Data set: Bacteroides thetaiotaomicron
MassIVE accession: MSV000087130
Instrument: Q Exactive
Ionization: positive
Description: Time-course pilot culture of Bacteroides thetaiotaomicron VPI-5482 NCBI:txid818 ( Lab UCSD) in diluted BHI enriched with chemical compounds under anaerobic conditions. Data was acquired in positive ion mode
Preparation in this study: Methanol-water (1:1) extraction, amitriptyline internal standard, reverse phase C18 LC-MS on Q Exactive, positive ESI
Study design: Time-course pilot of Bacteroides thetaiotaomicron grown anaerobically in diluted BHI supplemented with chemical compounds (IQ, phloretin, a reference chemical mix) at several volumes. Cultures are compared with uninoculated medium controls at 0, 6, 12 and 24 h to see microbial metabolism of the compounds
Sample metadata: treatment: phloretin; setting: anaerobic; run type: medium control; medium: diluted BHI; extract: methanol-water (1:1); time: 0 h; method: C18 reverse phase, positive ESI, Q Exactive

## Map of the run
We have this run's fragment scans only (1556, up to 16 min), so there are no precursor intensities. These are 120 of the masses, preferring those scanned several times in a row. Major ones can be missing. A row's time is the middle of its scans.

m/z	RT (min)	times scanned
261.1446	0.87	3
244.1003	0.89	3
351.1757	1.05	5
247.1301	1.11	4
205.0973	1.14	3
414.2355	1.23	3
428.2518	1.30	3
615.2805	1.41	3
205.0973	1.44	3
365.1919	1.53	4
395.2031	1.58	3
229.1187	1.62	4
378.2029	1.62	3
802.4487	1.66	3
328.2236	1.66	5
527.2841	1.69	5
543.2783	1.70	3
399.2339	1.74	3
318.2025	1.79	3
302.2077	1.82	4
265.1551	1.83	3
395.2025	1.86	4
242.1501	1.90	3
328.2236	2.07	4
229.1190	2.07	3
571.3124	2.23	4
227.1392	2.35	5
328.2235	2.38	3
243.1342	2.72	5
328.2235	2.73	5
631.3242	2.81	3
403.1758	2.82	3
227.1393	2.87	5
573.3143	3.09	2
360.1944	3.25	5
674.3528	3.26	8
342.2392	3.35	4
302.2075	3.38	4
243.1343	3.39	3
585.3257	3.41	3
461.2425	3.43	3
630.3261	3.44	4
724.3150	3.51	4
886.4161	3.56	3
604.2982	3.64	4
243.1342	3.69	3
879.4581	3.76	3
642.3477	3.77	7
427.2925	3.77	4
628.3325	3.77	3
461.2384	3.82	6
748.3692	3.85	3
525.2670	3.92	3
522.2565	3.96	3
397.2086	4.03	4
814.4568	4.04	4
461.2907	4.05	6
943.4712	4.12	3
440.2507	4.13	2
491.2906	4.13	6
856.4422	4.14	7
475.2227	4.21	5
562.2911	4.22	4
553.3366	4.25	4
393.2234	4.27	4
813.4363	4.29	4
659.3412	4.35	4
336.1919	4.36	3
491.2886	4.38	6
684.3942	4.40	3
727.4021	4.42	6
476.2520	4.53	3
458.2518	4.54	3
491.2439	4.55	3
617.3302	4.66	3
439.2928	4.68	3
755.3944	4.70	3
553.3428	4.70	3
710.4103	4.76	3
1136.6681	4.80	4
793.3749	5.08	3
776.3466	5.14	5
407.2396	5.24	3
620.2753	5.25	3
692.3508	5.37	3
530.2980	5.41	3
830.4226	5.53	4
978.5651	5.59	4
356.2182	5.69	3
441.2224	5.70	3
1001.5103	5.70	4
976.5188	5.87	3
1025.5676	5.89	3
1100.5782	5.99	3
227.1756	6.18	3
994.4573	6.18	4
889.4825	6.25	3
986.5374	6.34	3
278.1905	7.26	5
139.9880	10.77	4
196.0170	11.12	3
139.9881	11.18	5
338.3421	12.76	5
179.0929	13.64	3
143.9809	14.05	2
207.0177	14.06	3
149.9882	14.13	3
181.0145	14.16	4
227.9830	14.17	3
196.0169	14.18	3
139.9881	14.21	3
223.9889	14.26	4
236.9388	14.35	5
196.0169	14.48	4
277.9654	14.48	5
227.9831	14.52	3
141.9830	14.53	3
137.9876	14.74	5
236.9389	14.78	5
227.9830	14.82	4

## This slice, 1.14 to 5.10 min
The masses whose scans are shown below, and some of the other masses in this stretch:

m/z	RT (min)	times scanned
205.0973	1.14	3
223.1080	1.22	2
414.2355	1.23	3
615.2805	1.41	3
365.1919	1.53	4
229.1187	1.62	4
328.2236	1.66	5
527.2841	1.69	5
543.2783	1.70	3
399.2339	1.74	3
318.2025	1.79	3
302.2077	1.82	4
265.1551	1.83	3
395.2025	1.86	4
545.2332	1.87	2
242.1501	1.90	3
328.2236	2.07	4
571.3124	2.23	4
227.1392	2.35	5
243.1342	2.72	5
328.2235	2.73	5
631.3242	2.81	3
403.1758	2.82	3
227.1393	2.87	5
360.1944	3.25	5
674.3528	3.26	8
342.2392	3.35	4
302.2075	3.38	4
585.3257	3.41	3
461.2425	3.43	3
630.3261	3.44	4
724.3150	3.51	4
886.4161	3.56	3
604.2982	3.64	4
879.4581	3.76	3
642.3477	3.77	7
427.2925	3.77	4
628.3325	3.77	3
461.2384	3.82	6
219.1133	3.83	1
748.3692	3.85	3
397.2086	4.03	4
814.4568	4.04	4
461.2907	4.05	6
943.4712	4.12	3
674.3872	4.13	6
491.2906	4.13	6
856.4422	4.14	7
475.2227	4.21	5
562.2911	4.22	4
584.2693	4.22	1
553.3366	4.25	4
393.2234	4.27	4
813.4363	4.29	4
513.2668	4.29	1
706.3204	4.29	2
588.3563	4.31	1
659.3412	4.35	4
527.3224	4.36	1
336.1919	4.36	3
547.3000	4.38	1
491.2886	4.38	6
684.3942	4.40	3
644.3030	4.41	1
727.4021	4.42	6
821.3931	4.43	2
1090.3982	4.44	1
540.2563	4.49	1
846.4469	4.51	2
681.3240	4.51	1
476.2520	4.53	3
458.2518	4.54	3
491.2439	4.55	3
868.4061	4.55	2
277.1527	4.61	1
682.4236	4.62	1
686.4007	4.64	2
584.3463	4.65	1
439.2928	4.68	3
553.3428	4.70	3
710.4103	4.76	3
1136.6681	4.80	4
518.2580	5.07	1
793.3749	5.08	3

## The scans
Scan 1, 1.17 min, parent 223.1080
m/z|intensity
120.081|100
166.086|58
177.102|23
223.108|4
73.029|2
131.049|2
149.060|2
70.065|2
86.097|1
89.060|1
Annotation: C11H14N2O3, seen as [M+H]+. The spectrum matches Glycyl-L-phenylalanine, NCC(=O)NC(Cc1ccccc1)C(=O)O (MSI level 2).
Peaks:
120.081 = C8H10N+ phenylalanine immonium
131.049 = C9H7O+ loss of C2H8N2O2
149.060 = C9H9O2+ (*C(Cc1ccccc1)C(=O)O)
166.086 = C9H12NO2+ (*NC(Cc1ccccc1)C(=O)O)
177.102 = C10H13N2O+ loss of CH2O2
223.108 = C11H15N2O3+ (precursor)

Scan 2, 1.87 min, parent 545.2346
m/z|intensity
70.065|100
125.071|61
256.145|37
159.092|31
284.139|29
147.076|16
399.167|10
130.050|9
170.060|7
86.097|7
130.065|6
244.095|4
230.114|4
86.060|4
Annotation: C25H33N6O8+; most likely C25H32N6O8 as [M+H]+. No structure assigned. Likely class: Polypeptides.
Ranked candidates for C25H32N6O8 [M+H]+:
NC(=O)CCC(NC(=O)C(CC(=O)O)NC(=O)C(Cc1c[nH]c2ccccc12)NC(=O)C1CCCN1)C(=O)O (in silico): 22%
not listed: 78%
Peaks:
70.065 = C4H8N+
86.097 = C5H12N+
125.071 = C6H9N2O+
130.050 = C5H8NO3+
130.065 = C9H8N+
147.076 = C5H11N2O3+
159.092 = C10H11N2+
170.060 = C11H8NO+
256.145 = C15H18N3O+
284.139 = C16H18N3O2+
399.167 = C20H23N4O5+

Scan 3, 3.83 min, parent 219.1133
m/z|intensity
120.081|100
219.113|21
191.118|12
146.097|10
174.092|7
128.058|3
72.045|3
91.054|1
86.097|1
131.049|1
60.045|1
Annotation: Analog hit: Prolylyphenylalanine | O=C(O)C(Cc1ccccc1)N=C(O)C1CCCN1 | [M+H-H2O]+ | delta -26.0157 | -C2H2. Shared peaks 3, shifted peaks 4. That gives C12H15N2O2+. Treat the relationship as a lead only.
Peaks:
72.045 = C3H6NO+
120.081 = C8H10N+ loss of C4H5NO2
131.049 = C9H7O+ loss of C3H8N2O
146.097 = C10H12N+ loss of C2H3NO2
191.118 = C11H15N2O+ loss of CO
219.113 = C12H15N2O2+ (precursor)

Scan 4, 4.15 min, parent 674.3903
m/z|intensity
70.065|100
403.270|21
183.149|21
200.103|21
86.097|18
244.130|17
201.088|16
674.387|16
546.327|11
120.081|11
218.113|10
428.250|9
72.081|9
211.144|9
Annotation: C33H52N7O8+; most likely C33H51N7O8 as [M+H]+. No structure assigned. A better scan would help confirm this.
Peaks:
70.065 = C4H8N+
72.081 = C4H10N+
86.097 = C5H12N+
120.081 = C8H10N+
183.149 = C10H19N2O+
200.103 = C8H14N3O3+
211.144 = C11H19N2O2+
218.113 = C8H16N3O4+
428.250 = C19H34N5O6+
674.387 = C33H52N7O8+ (precursor)

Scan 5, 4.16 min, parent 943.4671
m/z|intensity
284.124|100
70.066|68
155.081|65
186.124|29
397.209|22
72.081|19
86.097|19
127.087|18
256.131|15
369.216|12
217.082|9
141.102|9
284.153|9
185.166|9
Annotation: Low-mass fragments fit 141.102 C7H13N2O+, 127.087 C6H11N2O+, 86.097 C5H12N+, 72.081 C4H10N+, 70.066 C4H8N+. Commonly read as 86.097 (leucine or isoleucine immonium), 70.066 (proline immonium), though other structures fit.

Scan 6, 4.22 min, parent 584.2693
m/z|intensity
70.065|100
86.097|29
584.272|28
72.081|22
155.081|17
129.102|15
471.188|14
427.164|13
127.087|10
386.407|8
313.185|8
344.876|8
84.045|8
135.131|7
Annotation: Low-mass fragments fit 155.081 C7H11N2O2+, 127.087 C6H11N2O+, 86.097 C5H12N+, 84.045 C4H6NO+, 72.081 C4H10N+, 70.065 C4H8N+. Commonly read as 86.097 (leucine or isoleucine immonium), 70.065 (proline immonium), though other structures fit.

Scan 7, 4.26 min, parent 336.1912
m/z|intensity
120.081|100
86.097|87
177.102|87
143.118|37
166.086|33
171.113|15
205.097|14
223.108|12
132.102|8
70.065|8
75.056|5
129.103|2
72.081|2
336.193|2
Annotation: Tentatively Gly-Leu-Phe, CC(C)CC(NC(=O)CN)C(=O)NC(Cc1ccccc1)C(=O)O or a related isomer (C17H25N3O4, [M+H]+).
Ranked candidates for C17H25N3O4 [M+H]+:
Gly-Leu-Phe, CC(C)CC(NC(=O)CN)C(=O)NC(Cc1ccccc1)C(=O)O: 29%
Gly-Phe-Leu, CC(C)CC(NC(=O)C(Cc1ccccc1)NC(=O)CN)C(=O)O: 5%
Gly-Phe-Ile, CCC(C)C(NC(=O)C(Cc1ccccc1)NC(=O)CN)C(=O)O: 5%
Gly-Ile-Phe, CCC(C)C(NC(=O)CN)C(=O)NC(Cc1ccccc1)C(=O)O: 5%
not listed: 56%
Peaks:
70.065 = C4H8N+
75.056 = C2H7N2O+
86.097 = C5H12N+
120.081 = C8H10N+
132.102 = C6H14NO2+
143.118 = C7H15N2O+
166.086 = C9H12NO2+
171.113 = C8H15N2O2+
177.102 = C10H13N2O+
205.097 = C11H13N2O2+
223.108 = C11H15N2O3+
336.193 = C17H26N3O4+ (precursor)

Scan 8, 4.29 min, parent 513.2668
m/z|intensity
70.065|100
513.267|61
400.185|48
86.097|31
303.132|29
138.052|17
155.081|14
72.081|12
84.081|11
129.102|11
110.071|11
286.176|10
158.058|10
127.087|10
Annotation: C25H38N4NaO6+; most likely C25H38N4O6 as [M+Na]+. No structure assigned.
Ranked candidates for C25H38N4O6 [M+Na]+:
tyrosyl-l-valyl-l-prolyl-l-leucine, CC(C)CC(NC(=O)C1CCCN1C(=O)C(NC(=O)C(N)Cc1ccc(O)cc1)C(C)C)C(=O)O: 12%
CCC(C)C(NC(=O)C1CCCN1C(=O)C(NC(=O)C(N)Cc1ccc(O)cc1)C(C)C)C(=O)O (in silico): 4%
not listed: 84%
Peaks:
70.065 = C4H8N+
72.081 = C4H10N+
84.081 = C5H10N+
86.097 = C5H12N+
110.071 = C5H8N3+
127.087 = C6H11N2O+
129.102 = C6H13N2O+
138.052 = C5H9NNaO2+
155.081 = C7H11N2O2+
158.058 = C8H9NNaO+
286.176 = C13H24N3O4+
303.132 = C14H20N2NaO4+
400.185 = C19H27N3NaO5+
513.267 = C25H38N4NaO6+ (precursor)

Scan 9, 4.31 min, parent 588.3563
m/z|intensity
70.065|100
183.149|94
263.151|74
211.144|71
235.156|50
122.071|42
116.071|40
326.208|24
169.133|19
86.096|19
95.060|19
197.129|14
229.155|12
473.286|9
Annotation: Low-mass fragments fit 122.071 C6H8N3+, 116.071 C5H10NO2+, 95.060 C5H7N2+, 86.096 C5H12N+, 70.065 C4H8N+. Commonly read as 86.096 (leucine or isoleucine immonium), 70.065 (proline immonium), though other structures fit.

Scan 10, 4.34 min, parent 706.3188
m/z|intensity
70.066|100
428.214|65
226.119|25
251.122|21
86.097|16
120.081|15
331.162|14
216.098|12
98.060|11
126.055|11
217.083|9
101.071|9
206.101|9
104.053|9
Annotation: Low-mass fragments fit 126.055 C6H8NO2+, 120.081 C8H10N+, 101.071 C4H9N2O+, 98.060 C5H8NO+, 86.097 C5H12N+, 70.066 C4H8N+. Commonly read as 86.097 (leucine or isoleucine immonium), 70.066 (proline immonium), though other structures fit.

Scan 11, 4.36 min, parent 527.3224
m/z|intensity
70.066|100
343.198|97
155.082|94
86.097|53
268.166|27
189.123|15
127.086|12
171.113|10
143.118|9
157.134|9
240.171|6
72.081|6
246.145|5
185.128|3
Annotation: C24H43N6O7+; most likely C24H42N6O7 as [M+H]+. No structure assigned. Likely class: Polypeptides.
Peaks:
70.066 = C4H8N+
72.081 = C4H10N+
86.097 = C5H12N+
127.086 = C6H11N2O+
143.118 = C7H15N2O+
155.082 = C7H11N2O2+
157.134 = C8H17N2O+
171.113 = C8H15N2O2+
189.123 = C8H17N2O3+
240.171 = C12H22N3O2+
246.145 = C10H20N3O4+
268.166 = C13H22N3O3+
343.198 = C15H27N4O5+

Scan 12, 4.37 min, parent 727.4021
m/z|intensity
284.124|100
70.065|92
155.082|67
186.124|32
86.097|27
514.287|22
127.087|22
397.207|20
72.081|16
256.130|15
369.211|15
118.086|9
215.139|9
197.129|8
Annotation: Tentative composition C32H55N8O11+.
Peaks:
70.065 = C4H8N+
72.081 = C4H10N+
86.097 = C5H12N+
118.086 = C5H12NO2+
127.087 = C6H11N2O+
155.082 = C7H11N2O2+
186.124 = C8H16N3O2+
197.129 = C10H17N2O2+
215.139 = C10H19N2O3+
284.124 = C12H18N3O5+
514.287 = C23H40N5O8+

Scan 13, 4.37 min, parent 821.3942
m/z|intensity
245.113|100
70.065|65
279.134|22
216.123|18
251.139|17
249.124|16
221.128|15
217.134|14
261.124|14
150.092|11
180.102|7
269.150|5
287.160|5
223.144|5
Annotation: Tentative composition C38H57N6O14+.
Peaks:
70.065 = C4H8N+
150.092 = C9H12NO+
180.102 = C10H14NO2+
216.123 = C10H18NO4+
217.134 = C13H17N2O+
221.128 = C12H17N2O2+
223.144 = C12H19N2O2+
245.113 = C10H17N2O5+
249.124 = C13H17N2O3+
251.139 = C13H19N2O3+
261.124 = C14H17N2O3+
269.150 = C13H21N2O4+
279.134 = C14H19N2O4+
287.160 = C13H23N2O5+

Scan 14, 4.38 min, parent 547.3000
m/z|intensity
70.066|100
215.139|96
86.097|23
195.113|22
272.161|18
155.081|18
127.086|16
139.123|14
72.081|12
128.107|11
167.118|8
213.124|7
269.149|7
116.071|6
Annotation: Low-mass fragments fit 139.123 C8H15N2+, 128.107 C7H14NO+, 116.071 C5H10NO2+, 86.097 C5H12N+, 72.081 C4H10N+, 70.066 C4H8N+. Commonly read as 86.097 (leucine or isoleucine immonium), 70.066 (proline immonium), though other structures fit. Ranked ion formulas (unconfirmed): C27H44N2NaO8+, score 0.18.

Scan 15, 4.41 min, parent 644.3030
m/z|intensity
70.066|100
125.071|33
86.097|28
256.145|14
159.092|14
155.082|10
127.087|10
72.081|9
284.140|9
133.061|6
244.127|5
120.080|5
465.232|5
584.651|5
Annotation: C30H42N7O9+; most likely C30H41N7O9 as [M+H]+. No structure assigned.
Ranked candidates for C30H41N7O9 [M+H]+:
CC(C)C(NC(=O)C(CCC(N)=O)NC(=O)C(CC(=O)O)NC(=O)C(Cc1c[nH]c2ccccc12)NC(=O)C1CCCN1)C(=O)O (in silico): 19%
not listed: 81%
Peaks:
70.066 = C4H8N+
72.081 = C4H10N+
86.097 = C5H12N+
120.080 = C8H10N+
125.071 = C6H9N2O+
127.087 = C6H11N2O+
133.061 = C4H9N2O3+
155.082 = C7H11N2O2+
159.092 = C10H11N2+
256.145 = C15H18N3O+
284.140 = C16H18N3O2+
465.232 = C17H33N6O9+

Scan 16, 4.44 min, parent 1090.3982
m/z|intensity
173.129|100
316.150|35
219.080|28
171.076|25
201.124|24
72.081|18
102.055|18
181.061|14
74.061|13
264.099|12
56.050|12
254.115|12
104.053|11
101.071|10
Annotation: Low-mass fragments fit 173.129 C8H17N2O2+, 171.076 C7H11N2O3+, 102.055 C4H8NO2+, 101.071 C4H9N2O+, 74.061 C3H8NO+, 72.081 C4H10N+, 56.050 C3H6N+.

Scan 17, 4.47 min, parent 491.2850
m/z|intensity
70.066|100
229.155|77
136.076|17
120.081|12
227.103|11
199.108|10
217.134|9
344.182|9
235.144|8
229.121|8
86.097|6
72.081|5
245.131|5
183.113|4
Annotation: C25H39N4O6+; most likely C25H38N4O6 as [M+H]+. No structure assigned.
Ranked candidates for C25H38N4O6 [M+H]+:
tyrosyl-l-valyl-l-prolyl-l-leucine, CC(C)CC(NC(=O)C1CCCN1C(=O)C(NC(=O)C(N)Cc1ccc(O)cc1)C(C)C)C(=O)O: 18%
CCC(C)C(NC(=O)C1CCCN1C(=O)C(NC(=O)C(N)Cc1ccc(O)cc1)C(C)C)C(=O)O (in silico): 3%
not listed: 79%
Peaks:
70.066 = C4H8N+
72.081 = C4H10N+
86.097 = C5H12N+
120.081 = C8H10N+
136.076 = C8H10NO+
199.108 = C9H15N2O3+
217.134 = C13H17N2O+
227.103 = C10H15N2O4+
229.155 = C11H21N2O3+
235.144 = C13H19N2O2+
344.182 = C15H26N3O6+

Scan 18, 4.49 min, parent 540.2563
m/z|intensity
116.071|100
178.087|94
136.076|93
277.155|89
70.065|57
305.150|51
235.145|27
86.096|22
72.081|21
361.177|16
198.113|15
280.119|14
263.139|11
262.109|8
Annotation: C25H38N3O10+; most likely C25H37N3O10 as [M+H]+. No structure assigned.
Peaks:
70.065 = C4H8N+
72.081 = C4H10N+
86.096 = C5H12N+
116.071 = C5H10NO2+
136.076 = C8H10NO+
178.087 = C10H12NO2+
198.113 = C10H16NO3+
235.145 = C13H19N2O2+
263.139 = C14H19N2O3+
277.155 = C15H21N2O3+
280.119 = C14H18NO5+
305.150 = C16H21N2O4+
361.177 = C19H25N2O5+

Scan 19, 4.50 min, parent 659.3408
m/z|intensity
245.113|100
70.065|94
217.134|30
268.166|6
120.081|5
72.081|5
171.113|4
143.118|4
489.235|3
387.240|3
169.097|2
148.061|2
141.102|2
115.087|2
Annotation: [M+H]+ of C32H46N6O9; probably CC(NC(=O)C(N)C(C)C)C(=O)N1CCCC1C(=O)NC(Cc1ccccc1)C(=O)N1CCCC1C(=O)NC(CCC(=O)O)C(=O)O or a near isomer. Likely class: Carboxylic acids and derivatives.
Peaks:
70.065 = C4H8N+
72.081 = C4H10N+
120.081 = C8H10N+
171.113 = C8H15N2O2+
217.134 = C13H17N2O+
245.113 = C10H17N2O5+
268.166 = C13H22N3O3+

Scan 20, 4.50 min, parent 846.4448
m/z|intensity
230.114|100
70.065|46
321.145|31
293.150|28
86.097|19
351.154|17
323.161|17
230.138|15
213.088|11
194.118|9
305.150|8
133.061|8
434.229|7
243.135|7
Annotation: Low-mass fragments fit 86.097 C5H12N+, 70.065 C4H8N+. Commonly read as 86.097 (leucine or isoleucine immonium), 70.065 (proline immonium), though other structures fit.

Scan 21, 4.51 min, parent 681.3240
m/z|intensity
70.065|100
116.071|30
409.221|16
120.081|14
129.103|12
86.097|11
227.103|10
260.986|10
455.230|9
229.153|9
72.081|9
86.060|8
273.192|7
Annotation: Tentatively CC(NC(=O)C(N)C(C)C)C(=O)N1CCCC1C(=O)NC(Cc1ccccc1)C(=O)N1CCCC1C(=O)NC(CCC(=O)O)C(=O)O or a related isomer (C32H46N6O9, [M+Na]+). Likely class: Carboxylic acids and derivatives. Another ion of the same compound would help confirm this.
Peaks:
70.065 = C4H8N+
72.081 = C4H10N+
86.060 = C4H8NO+
86.097 = C5H12N+
116.071 = C5H10NO2+
120.081 = C8H10N+
129.103 = C6H13N2O+
229.153 = C9H22N2NaO3+
273.192 = C12H25N4O3+

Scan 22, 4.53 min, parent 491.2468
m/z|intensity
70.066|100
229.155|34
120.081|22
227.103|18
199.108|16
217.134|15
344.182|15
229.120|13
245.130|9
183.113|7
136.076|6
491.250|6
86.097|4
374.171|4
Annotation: Low-mass fragments fit 136.076 C8H10NO+, 120.081 C8H10N+, 70.066 C4H8N+. Commonly read as 120.081 (phenylalanine immonium), 70.066 (proline immonium), though other structures fit.

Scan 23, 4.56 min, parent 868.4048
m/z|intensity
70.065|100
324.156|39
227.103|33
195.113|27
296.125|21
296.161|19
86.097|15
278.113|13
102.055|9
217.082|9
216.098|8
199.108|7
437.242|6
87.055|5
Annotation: C37H58N9O15+; most likely C37H57N9O15 as [M+H]+. No structure assigned.
Peaks:
70.065 = C4H8N+
86.097 = C5H12N+
87.055 = C3H7N2O+
102.055 = C4H8NO2+
195.113 = C10H15N2O2+
199.108 = C9H15N2O3+
216.098 = C8H14N3O4+
217.082 = C8H13N2O5+
227.103 = C10H15N2O4+
278.113 = C13H16N3O4+

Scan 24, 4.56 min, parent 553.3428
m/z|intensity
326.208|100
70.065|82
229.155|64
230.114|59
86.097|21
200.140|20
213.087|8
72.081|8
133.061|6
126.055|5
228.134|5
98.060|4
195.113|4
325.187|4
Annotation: Low-mass fragments fit 86.097 C5H12N+, 72.081 C4H10N+, 70.065 C4H8N+. Commonly read as 86.097 (leucine or isoleucine immonium), 70.065 (proline immonium), though other structures fit. Ranked ion formulas (unconfirmed): C28H49N4O5S+, score 0.17.

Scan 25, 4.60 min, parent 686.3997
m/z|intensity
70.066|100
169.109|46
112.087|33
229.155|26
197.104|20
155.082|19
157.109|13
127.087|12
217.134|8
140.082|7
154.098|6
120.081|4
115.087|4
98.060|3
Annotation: Tentatively CCC(C)C(NC(=O)C1CCCN1C(=O)C(Cc1ccccc1)NC(=O)C1CCCN1C(=O)CNC(=O)C(N)CCCNC(=N)N)C(=O)O or a related isomer (C33H51N9O7, [M+H]+). Likely class: Polypeptides.
Peaks:
70.066 = C4H8N+
112.087 = C5H10N3+
120.081 = C8H10N+
127.087 = C6H11N2O+
140.082 = C6H10N3O+
154.098 = C7H12N3O+
155.082 = C7H11N2O2+
157.109 = C6H13N4O+
169.109 = C7H13N4O+
197.104 = C8H13N4O2+
217.134 = C13H17N2O+
229.155 = C11H21N2O3+

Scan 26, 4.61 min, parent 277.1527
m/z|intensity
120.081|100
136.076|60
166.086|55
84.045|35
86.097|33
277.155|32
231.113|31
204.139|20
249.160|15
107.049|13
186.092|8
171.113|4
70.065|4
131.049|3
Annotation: C15H21N2O3+; most likely C15H20N2O3 as [M+H]+. No structure assigned.
Peaks:
84.045 = C4H6NO+
86.097 = C5H12N+
107.049 = C7H7O+
120.081 = C8H10N+
136.076 = C8H10NO+
166.086 = C9H12NO2+
186.092 = C12H12NO+ loss of C3H9NO2
204.139 = C13H18NO+ loss of C2H3NO2
231.113 = C13H15N2O2+ loss of C2H6O
249.160 = C14H21N2O2+ loss of CO
277.155 = C15H21N2O3+ (precursor)

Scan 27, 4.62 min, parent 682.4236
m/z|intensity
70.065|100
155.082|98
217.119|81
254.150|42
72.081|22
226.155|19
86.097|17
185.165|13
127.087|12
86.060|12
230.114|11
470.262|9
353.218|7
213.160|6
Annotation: Low-mass fragments fit 155.082 C7H11N2O2+, 127.087 C6H11N2O+, 86.097 C5H12N+, 86.060 C4H8NO+, 72.081 C4H10N+, 70.065 C4H8N+. Commonly read as 86.097 (leucine or isoleucine immonium), 70.065 (proline immonium), though other structures fit.

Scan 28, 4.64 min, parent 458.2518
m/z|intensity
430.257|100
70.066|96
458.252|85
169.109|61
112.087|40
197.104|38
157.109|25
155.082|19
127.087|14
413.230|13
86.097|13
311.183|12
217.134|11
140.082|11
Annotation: Tentative composition C22H32N7O4+. Likely class: Carboxylic acids and derivatives.
Ranked candidates for C22H31N7O4 [M+H]+:
N=C(N)NCCCC1NC(=O)CNC(=O)C2CCCN2C(=O)C(Cc2ccccc2)NC1=O (in silico): 8%
N=C(N)NCCCC1NC(=O)C(Cc2ccccc2)NC(=O)C2CCCN2C(=O)CNC1=O (in silico): 4%
not listed: 88%
Peaks:
70.066 = C4H8N+
86.097 = C5H12N+
112.087 = C5H10N3+
127.087 = C6H11N2O+
140.082 = C6H10N3O+
155.082 = C7H11N2O2+
157.109 = C6H13N4O+
169.109 = C7H13N4O+
197.104 = C8H13N4O2+
217.134 = C13H17N2O+
311.183 = C13H23N6O3+
413.230 = C21H29N6O3+ loss of CH3NO
430.257 = C21H32N7O3+ loss of CO
458.252 = C22H32N7O4+ (precursor)

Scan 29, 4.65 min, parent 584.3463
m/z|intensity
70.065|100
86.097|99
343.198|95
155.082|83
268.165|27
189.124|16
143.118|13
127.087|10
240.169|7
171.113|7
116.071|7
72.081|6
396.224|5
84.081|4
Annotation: Low-mass fragments fit 171.113 C8H15N2O2+, 155.082 C7H11N2O2+, 143.118 C7H15N2O+, 127.087 C6H11N2O+, 116.071 C5H10NO2+, 86.097 C5H12N+, 72.081 C4H10N+, 70.065 C4H8N+. Commonly read as 86.097 (leucine or isoleucine immonium), 70.065 (proline immonium), though other structures fit.

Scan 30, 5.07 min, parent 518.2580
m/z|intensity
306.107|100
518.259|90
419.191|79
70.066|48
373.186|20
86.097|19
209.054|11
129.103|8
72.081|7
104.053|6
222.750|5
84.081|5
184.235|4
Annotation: C23H37N5NaO7+; most likely C23H37N5O7 as [M+Na]+. No structure assigned. Likely class: Polypeptides.
Ranked candidates for C23H37N5O7 [M+Na]+:
CCC(C)C(NC(=O)C1CCCN1C(=O)CNC(=O)C1CCC(=O)N1)C(=O)NC(C(=O)O)C(C)C (in silico): 15%
CC(C)CC(NC(=O)C1CCCN1C(=O)CNC(=O)C1CCC(=O)N1)C(=O)NC(C(=O)O)C(C)C (in silico): 7%
not listed: 78%
Peaks:
70.066 = C4H8N+
72.081 = C4H10N+
84.081 = C5H10N+
86.097 = C5H12N+
129.103 = C6H13N2O+
209.054 = C7H10N2NaO4+
306.107 = C12H17N3NaO5+
419.191 = C18H28N4NaO6+ loss of C5H9NO
518.259 = C23H37N5NaO7+ (precursor)

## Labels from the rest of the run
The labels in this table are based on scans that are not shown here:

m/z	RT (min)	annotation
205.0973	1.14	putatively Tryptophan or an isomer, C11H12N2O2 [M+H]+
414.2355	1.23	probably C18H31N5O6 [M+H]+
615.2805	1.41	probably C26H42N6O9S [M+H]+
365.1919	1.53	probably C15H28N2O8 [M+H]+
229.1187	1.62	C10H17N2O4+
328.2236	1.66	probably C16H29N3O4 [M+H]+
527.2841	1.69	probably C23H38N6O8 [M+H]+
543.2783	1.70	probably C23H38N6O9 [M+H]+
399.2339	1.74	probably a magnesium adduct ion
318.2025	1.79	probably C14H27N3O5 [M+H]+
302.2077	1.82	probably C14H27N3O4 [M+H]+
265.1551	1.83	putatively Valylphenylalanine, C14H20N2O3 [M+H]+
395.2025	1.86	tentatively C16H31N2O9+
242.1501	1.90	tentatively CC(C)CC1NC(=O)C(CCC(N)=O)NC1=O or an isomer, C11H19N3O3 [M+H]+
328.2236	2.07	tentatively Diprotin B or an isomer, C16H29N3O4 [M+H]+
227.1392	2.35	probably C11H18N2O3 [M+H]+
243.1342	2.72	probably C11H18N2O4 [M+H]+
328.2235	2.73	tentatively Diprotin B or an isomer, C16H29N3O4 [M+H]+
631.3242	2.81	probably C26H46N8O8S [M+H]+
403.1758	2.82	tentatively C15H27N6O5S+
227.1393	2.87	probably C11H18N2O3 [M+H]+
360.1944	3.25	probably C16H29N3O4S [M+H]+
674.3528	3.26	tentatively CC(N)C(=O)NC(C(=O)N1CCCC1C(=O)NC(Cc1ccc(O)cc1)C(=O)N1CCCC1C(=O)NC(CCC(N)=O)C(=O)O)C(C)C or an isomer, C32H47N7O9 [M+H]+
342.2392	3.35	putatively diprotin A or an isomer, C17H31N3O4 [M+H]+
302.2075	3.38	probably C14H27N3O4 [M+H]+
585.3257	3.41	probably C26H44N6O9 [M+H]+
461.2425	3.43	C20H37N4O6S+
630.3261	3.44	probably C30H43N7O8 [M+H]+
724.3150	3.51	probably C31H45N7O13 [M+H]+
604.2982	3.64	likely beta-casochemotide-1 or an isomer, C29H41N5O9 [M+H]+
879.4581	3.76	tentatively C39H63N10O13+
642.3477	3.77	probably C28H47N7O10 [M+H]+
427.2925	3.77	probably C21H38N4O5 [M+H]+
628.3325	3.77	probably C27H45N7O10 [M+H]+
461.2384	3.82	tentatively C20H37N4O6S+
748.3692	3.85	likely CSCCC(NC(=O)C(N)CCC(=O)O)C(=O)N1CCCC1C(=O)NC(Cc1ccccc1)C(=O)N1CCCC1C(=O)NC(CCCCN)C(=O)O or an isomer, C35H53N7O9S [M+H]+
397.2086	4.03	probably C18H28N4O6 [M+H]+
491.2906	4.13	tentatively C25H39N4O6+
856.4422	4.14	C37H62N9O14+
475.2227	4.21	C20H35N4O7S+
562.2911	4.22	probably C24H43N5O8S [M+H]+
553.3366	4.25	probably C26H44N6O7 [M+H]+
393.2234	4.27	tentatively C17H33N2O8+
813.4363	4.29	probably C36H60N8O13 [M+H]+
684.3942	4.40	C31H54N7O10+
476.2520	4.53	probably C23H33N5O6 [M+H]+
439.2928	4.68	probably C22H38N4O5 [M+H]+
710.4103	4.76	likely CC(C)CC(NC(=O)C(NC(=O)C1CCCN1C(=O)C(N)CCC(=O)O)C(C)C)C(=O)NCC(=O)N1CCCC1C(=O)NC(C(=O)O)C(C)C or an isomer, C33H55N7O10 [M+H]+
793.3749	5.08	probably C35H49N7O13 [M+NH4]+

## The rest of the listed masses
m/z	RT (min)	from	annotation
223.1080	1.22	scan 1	putatively Glycyl-L-phenylalanine, C11H14N2O3 [M+H]+
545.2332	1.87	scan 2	probably C25H32N6O8 [M+H]+
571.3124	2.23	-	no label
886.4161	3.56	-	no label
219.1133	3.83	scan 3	C12H15N2O2+
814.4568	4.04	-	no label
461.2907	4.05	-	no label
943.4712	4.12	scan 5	no label
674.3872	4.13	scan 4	probably C33H51N7O8 [M+H]+
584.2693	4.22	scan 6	no label
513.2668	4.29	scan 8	probably C25H38N4O6 [M+Na]+
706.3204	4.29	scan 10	no label
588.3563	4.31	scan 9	no label
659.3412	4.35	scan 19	likely CC(NC(=O)C(N)C(C)C)C(=O)N1CCCC1C(=O)NC(Cc1ccccc1)C(=O)N1CCCC1C(=O)NC(CCC(=O)O)C(=O)O or an isomer, C32H46N6O9 [M+H]+
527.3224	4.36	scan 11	probably C24H42N6O7 [M+H]+
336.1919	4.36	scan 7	tentatively Gly-Leu-Phe or an isomer, C17H25N3O4 [M+H]+
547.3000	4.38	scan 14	no label
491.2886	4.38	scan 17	probably C25H38N4O6 [M+H]+
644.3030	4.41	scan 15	probably C30H41N7O9 [M+H]+
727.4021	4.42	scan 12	tentatively C32H55N8O11+
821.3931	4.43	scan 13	tentatively C38H57N6O14+
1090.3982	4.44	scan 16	no label
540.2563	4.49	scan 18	probably C25H37N3O10 [M+H]+
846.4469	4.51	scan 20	no label
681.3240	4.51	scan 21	tentatively CC(NC(=O)C(N)C(C)C)C(=O)N1CCCC1C(=O)NC(Cc1ccccc1)C(=O)N1CCCC1C(=O)NC(CCC(=O)O)C(=O)O or an isomer, C32H46N6O9 [M+Na]+
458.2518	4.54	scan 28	tentatively C22H32N7O4+
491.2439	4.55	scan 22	no label
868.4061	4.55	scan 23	probably C37H57N9O15 [M+H]+
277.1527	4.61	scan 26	probably C15H20N2O3 [M+H]+
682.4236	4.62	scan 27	no label
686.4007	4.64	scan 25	tentatively CCC(C)C(NC(=O)C1CCCN1C(=O)C(Cc1ccccc1)NC(=O)C1CCCN1C(=O)CNC(=O)C(N)CCCNC(=N)N)C(=O)O or an isomer, C33H51N9O7 [M+H]+
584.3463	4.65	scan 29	no label
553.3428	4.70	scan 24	no label
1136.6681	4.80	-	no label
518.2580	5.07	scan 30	probably C23H37N5O7 [M+Na]+